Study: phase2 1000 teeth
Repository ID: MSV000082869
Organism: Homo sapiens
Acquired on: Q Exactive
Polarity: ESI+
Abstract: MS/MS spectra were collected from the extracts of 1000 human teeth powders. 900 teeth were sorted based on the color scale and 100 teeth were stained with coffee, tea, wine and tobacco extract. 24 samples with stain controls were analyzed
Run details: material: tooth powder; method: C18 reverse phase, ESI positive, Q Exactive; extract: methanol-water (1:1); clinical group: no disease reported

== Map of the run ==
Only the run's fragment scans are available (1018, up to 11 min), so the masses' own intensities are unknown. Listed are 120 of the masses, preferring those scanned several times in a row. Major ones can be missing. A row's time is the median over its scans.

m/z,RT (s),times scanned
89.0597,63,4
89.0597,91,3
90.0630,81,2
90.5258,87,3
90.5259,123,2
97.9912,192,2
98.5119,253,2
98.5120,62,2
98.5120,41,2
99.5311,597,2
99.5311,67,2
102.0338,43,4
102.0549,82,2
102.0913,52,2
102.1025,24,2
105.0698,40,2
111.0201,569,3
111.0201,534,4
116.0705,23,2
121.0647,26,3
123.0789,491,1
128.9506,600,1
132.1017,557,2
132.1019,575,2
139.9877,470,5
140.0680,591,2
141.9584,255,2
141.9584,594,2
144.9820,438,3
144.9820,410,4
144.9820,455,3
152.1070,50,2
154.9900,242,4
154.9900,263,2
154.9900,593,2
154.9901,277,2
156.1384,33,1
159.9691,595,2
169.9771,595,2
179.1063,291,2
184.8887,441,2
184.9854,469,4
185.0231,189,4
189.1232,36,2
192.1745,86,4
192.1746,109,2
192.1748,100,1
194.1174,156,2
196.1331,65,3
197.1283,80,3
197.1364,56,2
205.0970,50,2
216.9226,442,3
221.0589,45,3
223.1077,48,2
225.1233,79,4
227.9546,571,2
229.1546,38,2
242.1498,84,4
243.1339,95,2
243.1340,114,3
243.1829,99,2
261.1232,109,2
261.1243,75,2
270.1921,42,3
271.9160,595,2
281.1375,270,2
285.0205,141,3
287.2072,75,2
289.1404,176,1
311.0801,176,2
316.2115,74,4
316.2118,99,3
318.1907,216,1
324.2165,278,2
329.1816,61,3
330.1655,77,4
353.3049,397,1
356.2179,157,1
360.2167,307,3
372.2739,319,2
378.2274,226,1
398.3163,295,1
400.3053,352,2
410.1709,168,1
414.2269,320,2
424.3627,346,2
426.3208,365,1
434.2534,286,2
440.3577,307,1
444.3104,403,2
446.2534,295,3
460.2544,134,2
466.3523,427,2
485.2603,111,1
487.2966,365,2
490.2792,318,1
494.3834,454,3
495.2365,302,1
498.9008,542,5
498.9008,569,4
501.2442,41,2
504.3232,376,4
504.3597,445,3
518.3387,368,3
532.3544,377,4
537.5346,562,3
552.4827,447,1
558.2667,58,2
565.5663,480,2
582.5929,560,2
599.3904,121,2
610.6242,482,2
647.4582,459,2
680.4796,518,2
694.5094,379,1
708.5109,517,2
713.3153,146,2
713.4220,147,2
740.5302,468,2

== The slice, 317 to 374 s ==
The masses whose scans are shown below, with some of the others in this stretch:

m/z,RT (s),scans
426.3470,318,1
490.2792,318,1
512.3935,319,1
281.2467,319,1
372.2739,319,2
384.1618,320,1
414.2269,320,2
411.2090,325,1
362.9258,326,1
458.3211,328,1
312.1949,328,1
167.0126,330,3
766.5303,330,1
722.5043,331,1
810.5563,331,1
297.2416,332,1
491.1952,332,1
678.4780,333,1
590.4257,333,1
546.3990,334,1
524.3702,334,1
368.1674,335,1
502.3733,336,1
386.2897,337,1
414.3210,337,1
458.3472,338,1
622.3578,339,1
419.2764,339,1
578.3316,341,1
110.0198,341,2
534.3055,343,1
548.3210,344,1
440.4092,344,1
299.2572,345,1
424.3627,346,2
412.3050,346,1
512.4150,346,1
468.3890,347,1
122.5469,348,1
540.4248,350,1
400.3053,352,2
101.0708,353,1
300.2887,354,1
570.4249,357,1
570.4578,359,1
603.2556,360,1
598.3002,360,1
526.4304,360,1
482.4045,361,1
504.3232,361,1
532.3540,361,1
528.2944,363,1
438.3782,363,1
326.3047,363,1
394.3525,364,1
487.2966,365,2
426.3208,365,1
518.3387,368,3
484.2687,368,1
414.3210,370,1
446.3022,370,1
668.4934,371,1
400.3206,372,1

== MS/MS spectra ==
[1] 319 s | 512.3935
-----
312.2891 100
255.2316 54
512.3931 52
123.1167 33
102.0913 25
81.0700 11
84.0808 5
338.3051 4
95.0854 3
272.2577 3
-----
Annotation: Ion C29H54NO6+, likely [M+H]+ of C29H53NO6; structure open. (p = 0.77).
Candidates for C29H53NO6 [M+H]+, with the chance of each:
CCCCCCCCCCCCCC(=O)OCCN1C(C)(C)CC(OC(=O)CCC(=O)O)CC1(C)C (in silico) (0.17)
not listed (0.83)

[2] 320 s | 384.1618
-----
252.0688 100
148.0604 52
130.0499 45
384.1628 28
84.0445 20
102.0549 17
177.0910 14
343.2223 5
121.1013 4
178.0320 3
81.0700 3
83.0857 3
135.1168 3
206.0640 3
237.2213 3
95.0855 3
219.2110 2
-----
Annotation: Ion C22H26NO3S+, likely [M+H]+ of C22H25NO3S; structure open. This scan alone may not settle the call. (p = 0.84)

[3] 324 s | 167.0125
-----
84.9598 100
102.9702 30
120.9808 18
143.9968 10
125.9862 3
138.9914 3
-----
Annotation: Likely inorganic or metal-containing ion. (p = 0.80)

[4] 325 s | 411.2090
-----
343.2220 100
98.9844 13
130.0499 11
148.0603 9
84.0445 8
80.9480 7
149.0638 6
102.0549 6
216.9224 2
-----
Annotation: Low-mass fragments fit 148.0603 C5H10NO4+, 130.0499 C5H8NO3+, 102.0549 C4H8NO2+, 84.0445 C4H6NO+. No formula scored well. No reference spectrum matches.

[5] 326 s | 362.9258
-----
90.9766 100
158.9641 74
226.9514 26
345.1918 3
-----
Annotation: Likely salt cluster ion. (p = 0.80)

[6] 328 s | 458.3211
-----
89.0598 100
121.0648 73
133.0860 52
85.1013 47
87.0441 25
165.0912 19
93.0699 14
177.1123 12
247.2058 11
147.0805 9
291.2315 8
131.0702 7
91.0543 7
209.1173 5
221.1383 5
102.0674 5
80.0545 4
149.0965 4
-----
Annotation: Low-mass fragments fit 133.0860 C6H13O3+, 121.0648 C8H9O+, 89.0598 C4H9O2+, 87.0441 C4H7O2+, 85.1013 C6H13+. Ranked ion formulas (unconfirmed): C23H44N3O6+ 0.10. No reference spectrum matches.

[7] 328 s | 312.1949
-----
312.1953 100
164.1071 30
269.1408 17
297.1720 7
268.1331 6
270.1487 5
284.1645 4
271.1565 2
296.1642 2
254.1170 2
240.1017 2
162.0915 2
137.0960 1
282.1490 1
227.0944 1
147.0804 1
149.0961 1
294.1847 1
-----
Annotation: Losses from the precursor: C2H4 to 284.1645, C3H6 to 270.1487. Tentatively CC1=CC(=O)C(C(C)C)=CC1=Nc1cc(C(C)C)c(O)cc1C or a related isomer (C20H25NO2, [M+H]+). (p = 0.51).
Candidates for C20H25NO2 [M+H]+, with the chance of each:
CC1=CC(=O)C(C(C)C)=CC1=Nc1cc(C(C)C)c(O)cc1C (0.41)
not listed (0.59)

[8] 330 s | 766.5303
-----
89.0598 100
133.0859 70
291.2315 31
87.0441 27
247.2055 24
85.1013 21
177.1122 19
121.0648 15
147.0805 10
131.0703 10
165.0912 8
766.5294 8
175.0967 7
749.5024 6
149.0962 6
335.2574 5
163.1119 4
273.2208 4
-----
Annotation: Tentatively CCCCCCCCCc1ccc(OCCOCCOCCOCCOCCOCCOCCOCCOCCOCCOCCOCCO)cc1 or a related isomer (C39H72O13, [M+NH4]+). (p = 0.52).
Candidates for C39H72O13 [M+NH4]+, with the chance of each:
CCCCCCCCCc1ccc(OCCOCCOCCOCCOCCOCCOCCOCCOCCOCCOCCOCCO)cc1 (0.33)
CCCCCCC(C)(C)c1ccc(OCCOCCOCCOCCOCCOCCOCCOCCOCCOCCOCCOCCO)cc1 (0.04)
not listed (0.63)

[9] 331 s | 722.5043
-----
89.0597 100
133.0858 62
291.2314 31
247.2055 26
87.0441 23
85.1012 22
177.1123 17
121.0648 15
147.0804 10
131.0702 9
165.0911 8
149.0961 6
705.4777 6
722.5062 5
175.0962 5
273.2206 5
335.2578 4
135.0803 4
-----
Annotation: Tentatively CCCCCCCCCc1ccc(OCCOCCOCCOCCOCCOCCOCCOCCOCCOCCOCCO)cc1 or a related isomer (C37H68O12, [M+NH4]+). (p = 0.52). Likely class: Phenol ethers.
Candidates for C37H68O12 [M+NH4]+, with the chance of each:
CCCCCCCCCc1ccc(OCCOCCOCCOCCOCCOCCOCCOCCOCCOCCOCCO)cc1 (0.37)
CCCCCCC(C)(C)c1ccc(OCCOCCOCCOCCOCCOCCOCCOCCOCCOCCOCCO)cc1 (0.11)
CCC(C)CCC(CC)c1ccc(OCCOCCOCCOCCOCCOCCOCCOCCOCCOCCOCCO)cc1 (0.06)
not listed (0.46)

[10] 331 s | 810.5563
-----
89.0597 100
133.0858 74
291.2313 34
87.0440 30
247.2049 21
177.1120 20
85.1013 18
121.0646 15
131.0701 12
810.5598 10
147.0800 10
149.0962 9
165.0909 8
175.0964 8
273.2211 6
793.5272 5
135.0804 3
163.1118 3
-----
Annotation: Tentatively CCCCCCCCCc1ccc(OCCOCCOCCOCCOCCOCCOCCOCCOCCOCCOCCOCCOCCO)cc1 or a related isomer (C41H76O14, [M+NH4]+). (p = 0.52).
Candidates for C41H76O14 [M+NH4]+, with the chance of each:
CCCCCCCCCc1ccc(OCCOCCOCCOCCOCCOCCOCCOCCOCCOCCOCCOCCOCCO)cc1 (0.23)
CCCCCCC(C)(C)c1ccc(OCCOCCOCCOCCOCCOCCOCCOCCOCCOCCOCCOCCOCCO)cc1 (0.05)
CCC(C)CCC(CC)c1ccc(OCCOCCOCCOCCOCCOCCOCCOCCOCCOCCOCCOCCOCCO)cc1 (0.05)
CCCCCC(C)(CC)c1ccc(OCCOCCOCCOCCOCCOCCOCCOCCOCCOCCOCCOCCOCCO)cc1 (0.03)
not listed (0.64)

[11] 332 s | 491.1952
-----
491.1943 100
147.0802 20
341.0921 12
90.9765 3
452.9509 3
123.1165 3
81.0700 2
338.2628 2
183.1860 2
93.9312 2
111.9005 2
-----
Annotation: Low-mass fragments fit 123.1165 C9H15+, 81.0700 C6H9+. Ranked ion formulas (unconfirmed): C23H31N4O6S+ 0.08. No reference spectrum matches.

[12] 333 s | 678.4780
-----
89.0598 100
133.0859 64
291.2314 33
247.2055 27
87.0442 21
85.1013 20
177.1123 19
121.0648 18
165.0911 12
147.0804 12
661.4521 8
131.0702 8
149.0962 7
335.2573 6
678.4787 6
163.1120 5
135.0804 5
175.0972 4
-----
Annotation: Tentatively CCCCCCCCCc1ccc(OCCOCCOCCOCCOCCOCCOCCOCCOCCOCCO)cc1 or a related isomer (C35H64O11, [M+NH4]+). (p = 0.52). Likely class: Phenol ethers.
Candidates for C35H64O11 [M+NH4]+, with the chance of each:
CCCCCCCCCc1ccc(OCCOCCOCCOCCOCCOCCOCCOCCOCCOCCO)cc1 (0.18)
CCCCCCC(C)(C)c1ccc(OCCOCCOCCOCCOCCOCCOCCOCCOCCOCCO)cc1 (0.14)
CC(C)CC(C)CC(C)c1ccc(OCCOCCOCCOCCOCCOCCOCCOCCOCCOCCO)cc1 (0.06)
not listed (0.62)

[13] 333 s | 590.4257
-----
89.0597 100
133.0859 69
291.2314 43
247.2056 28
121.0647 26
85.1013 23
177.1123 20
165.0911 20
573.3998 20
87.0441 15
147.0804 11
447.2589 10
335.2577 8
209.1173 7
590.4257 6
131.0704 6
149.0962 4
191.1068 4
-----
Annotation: Losses from the precursor: NH3 to 573.3998. Tentatively CCCCCCCCCc1ccc(OCCOCCOCCOCCOCCOCCOCCOCCO)cc1 or a related isomer (C31H56O9, [M+NH4]+). (p = 0.52). Likely class: Phenol ethers.
Candidates for C31H56O9 [M+NH4]+, with the chance of each:
CCCCCCCCCc1ccc(OCCOCCOCCOCCOCCOCCOCCOCCO)cc1 (0.30)
CCCCCCC(C)(C)c1ccc(OCCOCCOCCOCCOCCOCCOCCOCCO)cc1 (0.20)
not listed (0.50)

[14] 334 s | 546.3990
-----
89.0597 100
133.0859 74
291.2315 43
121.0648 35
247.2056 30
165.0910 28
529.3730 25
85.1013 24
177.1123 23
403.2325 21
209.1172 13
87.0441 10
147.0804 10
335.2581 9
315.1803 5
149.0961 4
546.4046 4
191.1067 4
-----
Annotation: Losses from the precursor: NH3 to 529.3730. Tentatively CCCCCCCCCc1ccc(OCCOCCOCCOCCOCCOCCOCCO)cc1 or a related isomer (C29H52O8, [M+NH4]+). (p = 0.52). Likely class: Benzene and substituted derivatives.
Candidates for C29H52O8 [M+NH4]+, with the chance of each:
CCCCCCCCCc1ccc(OCCOCCOCCOCCOCCOCCOCCO)cc1 (0.22)
CCCCCCC(C)(C)c1ccc(OCCOCCOCCOCCOCCOCCOCCO)cc1 (0.18)
not listed (0.60)

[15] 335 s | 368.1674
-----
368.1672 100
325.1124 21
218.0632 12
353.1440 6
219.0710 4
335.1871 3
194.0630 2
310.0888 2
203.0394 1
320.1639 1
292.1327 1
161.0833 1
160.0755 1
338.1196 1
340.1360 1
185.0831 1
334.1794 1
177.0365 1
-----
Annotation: Ion C22H26NO2S+, likely [M+H]+ of C22H25NO2S; structure open. (p = 0.81)

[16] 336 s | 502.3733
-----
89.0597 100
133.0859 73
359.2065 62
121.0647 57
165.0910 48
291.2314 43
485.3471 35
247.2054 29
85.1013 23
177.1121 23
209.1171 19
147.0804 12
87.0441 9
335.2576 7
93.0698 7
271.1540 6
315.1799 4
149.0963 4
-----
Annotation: Losses from the precursor: NH3 to 485.3471. Ion C27H52NO7+, likely [M+NH4]+ of C27H48O7; structure open. (p = 1.00).
Candidates for C27H48O7 [M+NH4]+, with the chance of each:
CCCCCCC(C)(C)c1ccc(OCCOCCOCCOCCOCCOCCO)cc1 (0.21)
CCCCCCCCCc1ccc(OCCOCCOCCOCCOCCOCCO)cc1 (0.14)
not listed (0.65)

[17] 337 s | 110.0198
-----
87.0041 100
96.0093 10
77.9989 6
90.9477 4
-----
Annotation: Likely inorganic or metal-containing ion. (p = 0.92)

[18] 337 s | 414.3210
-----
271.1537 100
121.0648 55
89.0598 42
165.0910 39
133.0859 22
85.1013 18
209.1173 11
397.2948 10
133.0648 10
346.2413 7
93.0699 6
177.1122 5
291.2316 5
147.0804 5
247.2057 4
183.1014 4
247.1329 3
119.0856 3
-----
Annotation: Ion C23H44NO5+, likely [M+NH4]+ of C23H40O5; structure open. (p = 1.00)

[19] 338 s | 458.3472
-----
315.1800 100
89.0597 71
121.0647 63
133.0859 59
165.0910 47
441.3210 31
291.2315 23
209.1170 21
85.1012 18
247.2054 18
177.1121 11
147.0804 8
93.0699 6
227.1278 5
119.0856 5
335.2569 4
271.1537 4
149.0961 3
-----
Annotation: Losses from the precursor: NH3 to 441.3210. Ion C25H48NO6+, likely [M+NH4]+ of C25H44O6; structure open. (p = 1.00). Likely class: Benzene and substituted derivatives.
Candidates for C25H44O6 [M+NH4]+, with the chance of each:
CCCCCCC(C)(C)c1ccc(OCCOCCOCCOCCOCCO)cc1 (0.28)
CCCCCCCCCc1ccc(OCCOCCOCCOCCOCCO)cc1 (0.14)
not listed (0.58)

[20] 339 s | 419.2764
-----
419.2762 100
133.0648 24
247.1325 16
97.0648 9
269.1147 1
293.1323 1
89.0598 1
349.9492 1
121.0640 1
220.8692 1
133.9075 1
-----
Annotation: Comes out with scan 18, and the two masses fit one molecule, C23H40O5, as [M+NH4]+ there and [M+Na]+ here. So this ion is probably C23H40NaO5+.

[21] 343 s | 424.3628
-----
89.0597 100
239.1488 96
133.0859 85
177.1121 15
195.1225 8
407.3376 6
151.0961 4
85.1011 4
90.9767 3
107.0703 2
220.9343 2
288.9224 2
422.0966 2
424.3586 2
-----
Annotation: Likely Laureth-5, CCCCCCCCCCCCOCCOCCOCCOCCOCCO or a close isomer (C22H46O6, [M+NH4]+). (p = 0.77). Likely class: Organooxygen compounds.
Candidates for C22H46O6 [M+NH4]+, with the chance of each:
Laureth-5, CCCCCCCCCCCCOCCOCCOCCOCCOCCO (0.49)
CCCCCCCCCCC(C)OCCOCCOCCOCCOCCO (0.17)
CCCCCCCCCC(CC)OCCOCCOCCOCCOCCO (0.09)
CCCCCCCC(CCCC)OCCOCCOCCOCCOCCO (0.04)
not listed (0.21)

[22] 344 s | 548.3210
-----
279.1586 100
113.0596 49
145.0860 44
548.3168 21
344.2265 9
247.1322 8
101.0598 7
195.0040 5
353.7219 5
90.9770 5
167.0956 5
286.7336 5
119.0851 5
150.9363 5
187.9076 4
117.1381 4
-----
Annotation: Ion C30H46NO8+, likely [M+NH4]+ of C30H42O8; structure open. (p = 0.88) Likely class: Benzene and substituted derivatives.

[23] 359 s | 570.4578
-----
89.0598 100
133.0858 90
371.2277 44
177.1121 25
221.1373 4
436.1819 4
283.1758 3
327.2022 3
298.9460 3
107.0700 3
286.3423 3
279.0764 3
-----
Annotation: Ion C29H64NO9+, likely [M+NH4]+ of C29H60O9; structure open. (p = 0.95). Likely class: Organooxygen compounds.
Candidates for C29H60O9 [M+NH4]+, with the chance of each:
CCCCCCCCCCCC(C)OCCOCCOCCOCCOCCOCCOCCOCCO (0.26)
CCCCCCCCCCCCCOCCOCCOCCOCCOCCOCCOCCOCCO (0.14)
CCCCCCCCCCC(CC)OCCOCCOCCOCCOCCOCCOCCOCCO (in silico) (0.04)
CCCCCCC(CCCCCC)OCCOCCOCCOCCOCCOCCOCCOCCO (in silico) (0.03)
not listed (0.53)

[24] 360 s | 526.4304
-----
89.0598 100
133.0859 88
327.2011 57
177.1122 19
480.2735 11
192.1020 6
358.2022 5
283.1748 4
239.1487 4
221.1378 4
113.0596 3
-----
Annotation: Ion C27H60NO8+, likely [M+NH4]+ of C27H56O8; structure open. (p = 0.99). Likely class: Organooxygen compounds.
Candidates for C27H56O8 [M+NH4]+, with the chance of each:
CCCCCCCCCCCCCOCCOCCOCCOCCOCCOCCOCCO (0.19)
CCCCCCCCCCCC(C)OCCOCCOCCOCCOCCOCCOCCO (in silico) (0.10)
not listed (0.71)

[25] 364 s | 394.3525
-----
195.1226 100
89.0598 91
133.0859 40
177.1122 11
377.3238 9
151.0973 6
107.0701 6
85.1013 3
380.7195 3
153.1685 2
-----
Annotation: Ion C21H48NO5+, likely [M+NH4]+ of C21H44O5; structure open. (p = 0.98). Likely class: Organooxygen compounds.
Candidates for C21H44O5 [M+NH4]+, with the chance of each:
2-[2-[2-(2-tridecoxyethoxy)ethoxy]ethoxy]ethanol, CCCCCCCCCCCCCOCCOCCOCCOCCO (0.13)
2-[2-[2-(2-tridecan-7-yloxyethoxy)ethoxy]ethoxy]ethanol, CCCCCCC(CCCCCC)OCCOCCOCCOCCO (0.06)
CCCCCCCCCCCC(C)OCCOCCOCCOCCO (in silico) (0.04)
not listed (0.77)

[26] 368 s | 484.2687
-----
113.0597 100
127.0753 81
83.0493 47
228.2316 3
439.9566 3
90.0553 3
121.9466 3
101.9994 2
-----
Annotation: Ion C28H38NO6+, likely [M+NH4]+ of C28H34O6; structure open. (p = 0.99). Likely class: Benzene and substituted derivatives.
Candidates for C28H34O6 [M+NH4]+, with the chance of each:
C=C(C)C(=O)OCCOc1ccc(C(C)(C)c2ccc(OCCOC(=O)C(C)=CC)cc2)cc1 (in silico) (0.19)
not listed (0.81)

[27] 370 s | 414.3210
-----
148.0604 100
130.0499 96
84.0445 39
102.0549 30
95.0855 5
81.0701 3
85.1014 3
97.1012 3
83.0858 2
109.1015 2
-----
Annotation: C23H43NO5, seen as [M+H]+. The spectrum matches Glu-C18:0, CCCCCCCCCCCCCCCCCC(=O)NC(CCC(=O)O)C(=O)O (MSI level 2). Chain, branch and double-bond positions are not determined.

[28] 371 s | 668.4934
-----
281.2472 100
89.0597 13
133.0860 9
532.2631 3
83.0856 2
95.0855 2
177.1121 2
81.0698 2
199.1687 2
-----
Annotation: Ion C34H70NO11+, likely [M+NH4]+ of C34H66O11; structure open. (p = 0.96)

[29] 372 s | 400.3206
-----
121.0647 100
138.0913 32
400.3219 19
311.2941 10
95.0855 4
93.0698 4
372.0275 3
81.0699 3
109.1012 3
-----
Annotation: FA 18:2 amide of tyramine, C26H41NO2, [M+H]+ (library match). Ambiguous: *NCc1cccc(OC)c1 with * = one 18:2 acyl chain fits too.

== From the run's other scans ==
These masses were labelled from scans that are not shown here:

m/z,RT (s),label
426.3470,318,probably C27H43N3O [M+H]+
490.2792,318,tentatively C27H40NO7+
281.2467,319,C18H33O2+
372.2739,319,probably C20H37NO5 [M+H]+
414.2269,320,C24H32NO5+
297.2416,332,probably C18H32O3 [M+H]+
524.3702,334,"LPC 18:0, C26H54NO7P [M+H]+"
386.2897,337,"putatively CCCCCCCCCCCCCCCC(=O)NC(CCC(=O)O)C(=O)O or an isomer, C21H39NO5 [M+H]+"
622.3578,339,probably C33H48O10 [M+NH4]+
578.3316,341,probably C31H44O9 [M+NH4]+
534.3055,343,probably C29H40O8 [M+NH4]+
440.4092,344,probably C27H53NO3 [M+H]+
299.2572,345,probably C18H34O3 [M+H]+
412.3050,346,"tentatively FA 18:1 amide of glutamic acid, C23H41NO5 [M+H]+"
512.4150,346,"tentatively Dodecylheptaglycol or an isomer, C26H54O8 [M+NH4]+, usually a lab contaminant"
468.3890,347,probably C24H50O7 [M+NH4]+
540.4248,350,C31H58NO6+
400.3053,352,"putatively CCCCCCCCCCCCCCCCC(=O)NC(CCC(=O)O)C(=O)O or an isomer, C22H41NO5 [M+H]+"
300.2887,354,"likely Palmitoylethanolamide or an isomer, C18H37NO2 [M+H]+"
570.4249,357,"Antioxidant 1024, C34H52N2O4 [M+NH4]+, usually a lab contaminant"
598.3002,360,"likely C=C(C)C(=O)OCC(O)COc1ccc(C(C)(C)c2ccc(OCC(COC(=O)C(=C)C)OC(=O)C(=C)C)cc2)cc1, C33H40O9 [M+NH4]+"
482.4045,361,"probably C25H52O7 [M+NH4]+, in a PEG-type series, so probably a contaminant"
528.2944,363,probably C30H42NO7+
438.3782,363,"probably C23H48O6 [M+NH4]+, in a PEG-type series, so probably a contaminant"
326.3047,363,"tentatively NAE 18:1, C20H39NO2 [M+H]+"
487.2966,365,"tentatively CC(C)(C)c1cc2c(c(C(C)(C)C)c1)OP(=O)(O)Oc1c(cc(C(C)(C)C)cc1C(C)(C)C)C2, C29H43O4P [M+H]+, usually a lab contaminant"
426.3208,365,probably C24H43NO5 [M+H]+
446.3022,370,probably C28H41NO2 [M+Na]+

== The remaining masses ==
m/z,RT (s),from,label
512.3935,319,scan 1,probably C29H53NO6 [M+H]+
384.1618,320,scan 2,probably C22H25NO3S [M+H]+
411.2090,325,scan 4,unknown
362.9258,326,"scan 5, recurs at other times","probably a salt cluster ion (perhaps background, or a peak's tail)"
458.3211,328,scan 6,unknown
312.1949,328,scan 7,"tentatively CC1=CC(=O)C(C(C)C)=CC1=Nc1cc(C(C)C)c(O)cc1C or an isomer, C20H25NO2 [M+H]+"
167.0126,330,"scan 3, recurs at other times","probably an inorganic or metal-containing ion (perhaps background, or a peak's tail)"
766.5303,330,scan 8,"tentatively CCCCCCCCCc1ccc(OCCOCCOCCOCCOCCOCCOCCOCCOCCOCCOCCOCCO)cc1 or an isomer, C39H72O13 [M+NH4]+, usually a lab contaminant"
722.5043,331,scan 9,"tentatively CCCCCCCCCc1ccc(OCCOCCOCCOCCOCCOCCOCCOCCOCCOCCOCCO)cc1 or an isomer, C37H68O12 [M+NH4]+, usually a lab contaminant"
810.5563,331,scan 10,"tentatively CCCCCCCCCc1ccc(OCCOCCOCCOCCOCCOCCOCCOCCOCCOCCOCCOCCOCCO)cc1 or an isomer, C41H76O14 [M+NH4]+, usually a lab contaminant"
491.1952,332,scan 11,unknown
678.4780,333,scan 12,"tentatively CCCCCCCCCc1ccc(OCCOCCOCCOCCOCCOCCOCCOCCOCCOCCO)cc1 or an isomer, C35H64O11 [M+NH4]+, usually a lab contaminant"
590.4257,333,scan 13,"tentatively CCCCCCCCCc1ccc(OCCOCCOCCOCCOCCOCCOCCOCCO)cc1 or an isomer, C31H56O9 [M+NH4]+, usually a lab contaminant"
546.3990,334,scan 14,"tentatively CCCCCCCCCc1ccc(OCCOCCOCCOCCOCCOCCOCCO)cc1 or an isomer, C29H52O8 [M+NH4]+, usually a lab contaminant"
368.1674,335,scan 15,probably C22H25NO2S [M+H]+
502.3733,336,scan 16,"probably C27H48O7 [M+NH4]+, in a PEG-type series, so probably a contaminant"
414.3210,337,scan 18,"probably C23H40O5 [M+NH4]+, in a PEG-type series, so probably a contaminant"
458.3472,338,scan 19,"probably C25H44O6 [M+NH4]+, in a PEG-type series, so probably a contaminant"
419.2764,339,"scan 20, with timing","probably [M+Na]+ of the molecule that gives 414.3210 (C23H40O5), in a PEG-type series, so probably a contaminant"
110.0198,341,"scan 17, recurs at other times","probably an inorganic or metal-containing ion (perhaps background, or a peak's tail)"
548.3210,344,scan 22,probably C30H42O8 [M+NH4]+
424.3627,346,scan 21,"likely Laureth-5 or an isomer, C22H46O6 [M+NH4]+, usually a lab contaminant"
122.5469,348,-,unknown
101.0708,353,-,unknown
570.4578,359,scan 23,"probably C29H60O9 [M+NH4]+, in a PEG-type series, so probably a contaminant"
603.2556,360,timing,probably [M+Na]+ of the molecule that gives 598.3002 (C33H40O9)
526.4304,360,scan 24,"probably C27H56O8 [M+NH4]+, in a PEG-type series, so probably a contaminant"
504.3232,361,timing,"probably [M+NH4]+ of the molecule that gives 487.2966 (C29H43O4P), usually a lab contaminant"
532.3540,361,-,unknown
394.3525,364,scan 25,"probably C21H44O5 [M+NH4]+, in a PEG-type series, so probably a contaminant"
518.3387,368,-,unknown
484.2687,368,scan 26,probably C28H34O6 [M+NH4]+
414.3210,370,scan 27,"putatively Glu-C18:0 or an isomer, C23H43NO5 [M+H]+"
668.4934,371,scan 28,probably C34H66O11 [M+NH4]+
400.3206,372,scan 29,"putatively FA 18:2 amide of tyramine or an isomer, C26H41NO2 [M+H]+"

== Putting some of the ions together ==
- At 337 s, 2 masses probably come from one molecule, C23H40O5, in a PEG-type series, so probably a contaminant: 414.3210 [M+NH4]+ and 419.2764 [M+Na]+.
- At 360 s, 2 masses probably come from one molecule, likely C=C(C)C(=O)OCC(O)COc1ccc(C(C)(C)c2ccc(OCC(COC(=O)C(=C)C)OC(=O)C(=C)C)cc2)cc1 (C33H40O9): 598.3002 [M+NH4]+ and 603.2556 [M+Na]+.
- At 365 s, 2 masses probably come from one molecule, tentatively CC(C)(C)c1cc2c(c(C(C)(C)C)c1)OP(=O)(O)Oc1c(cc(C(C)(C)C)cc1C(C)(C)C)C2 (C29H43O4P), usually a lab contaminant: 487.2966 [M+H]+ and 504.3232 [M+NH4]+.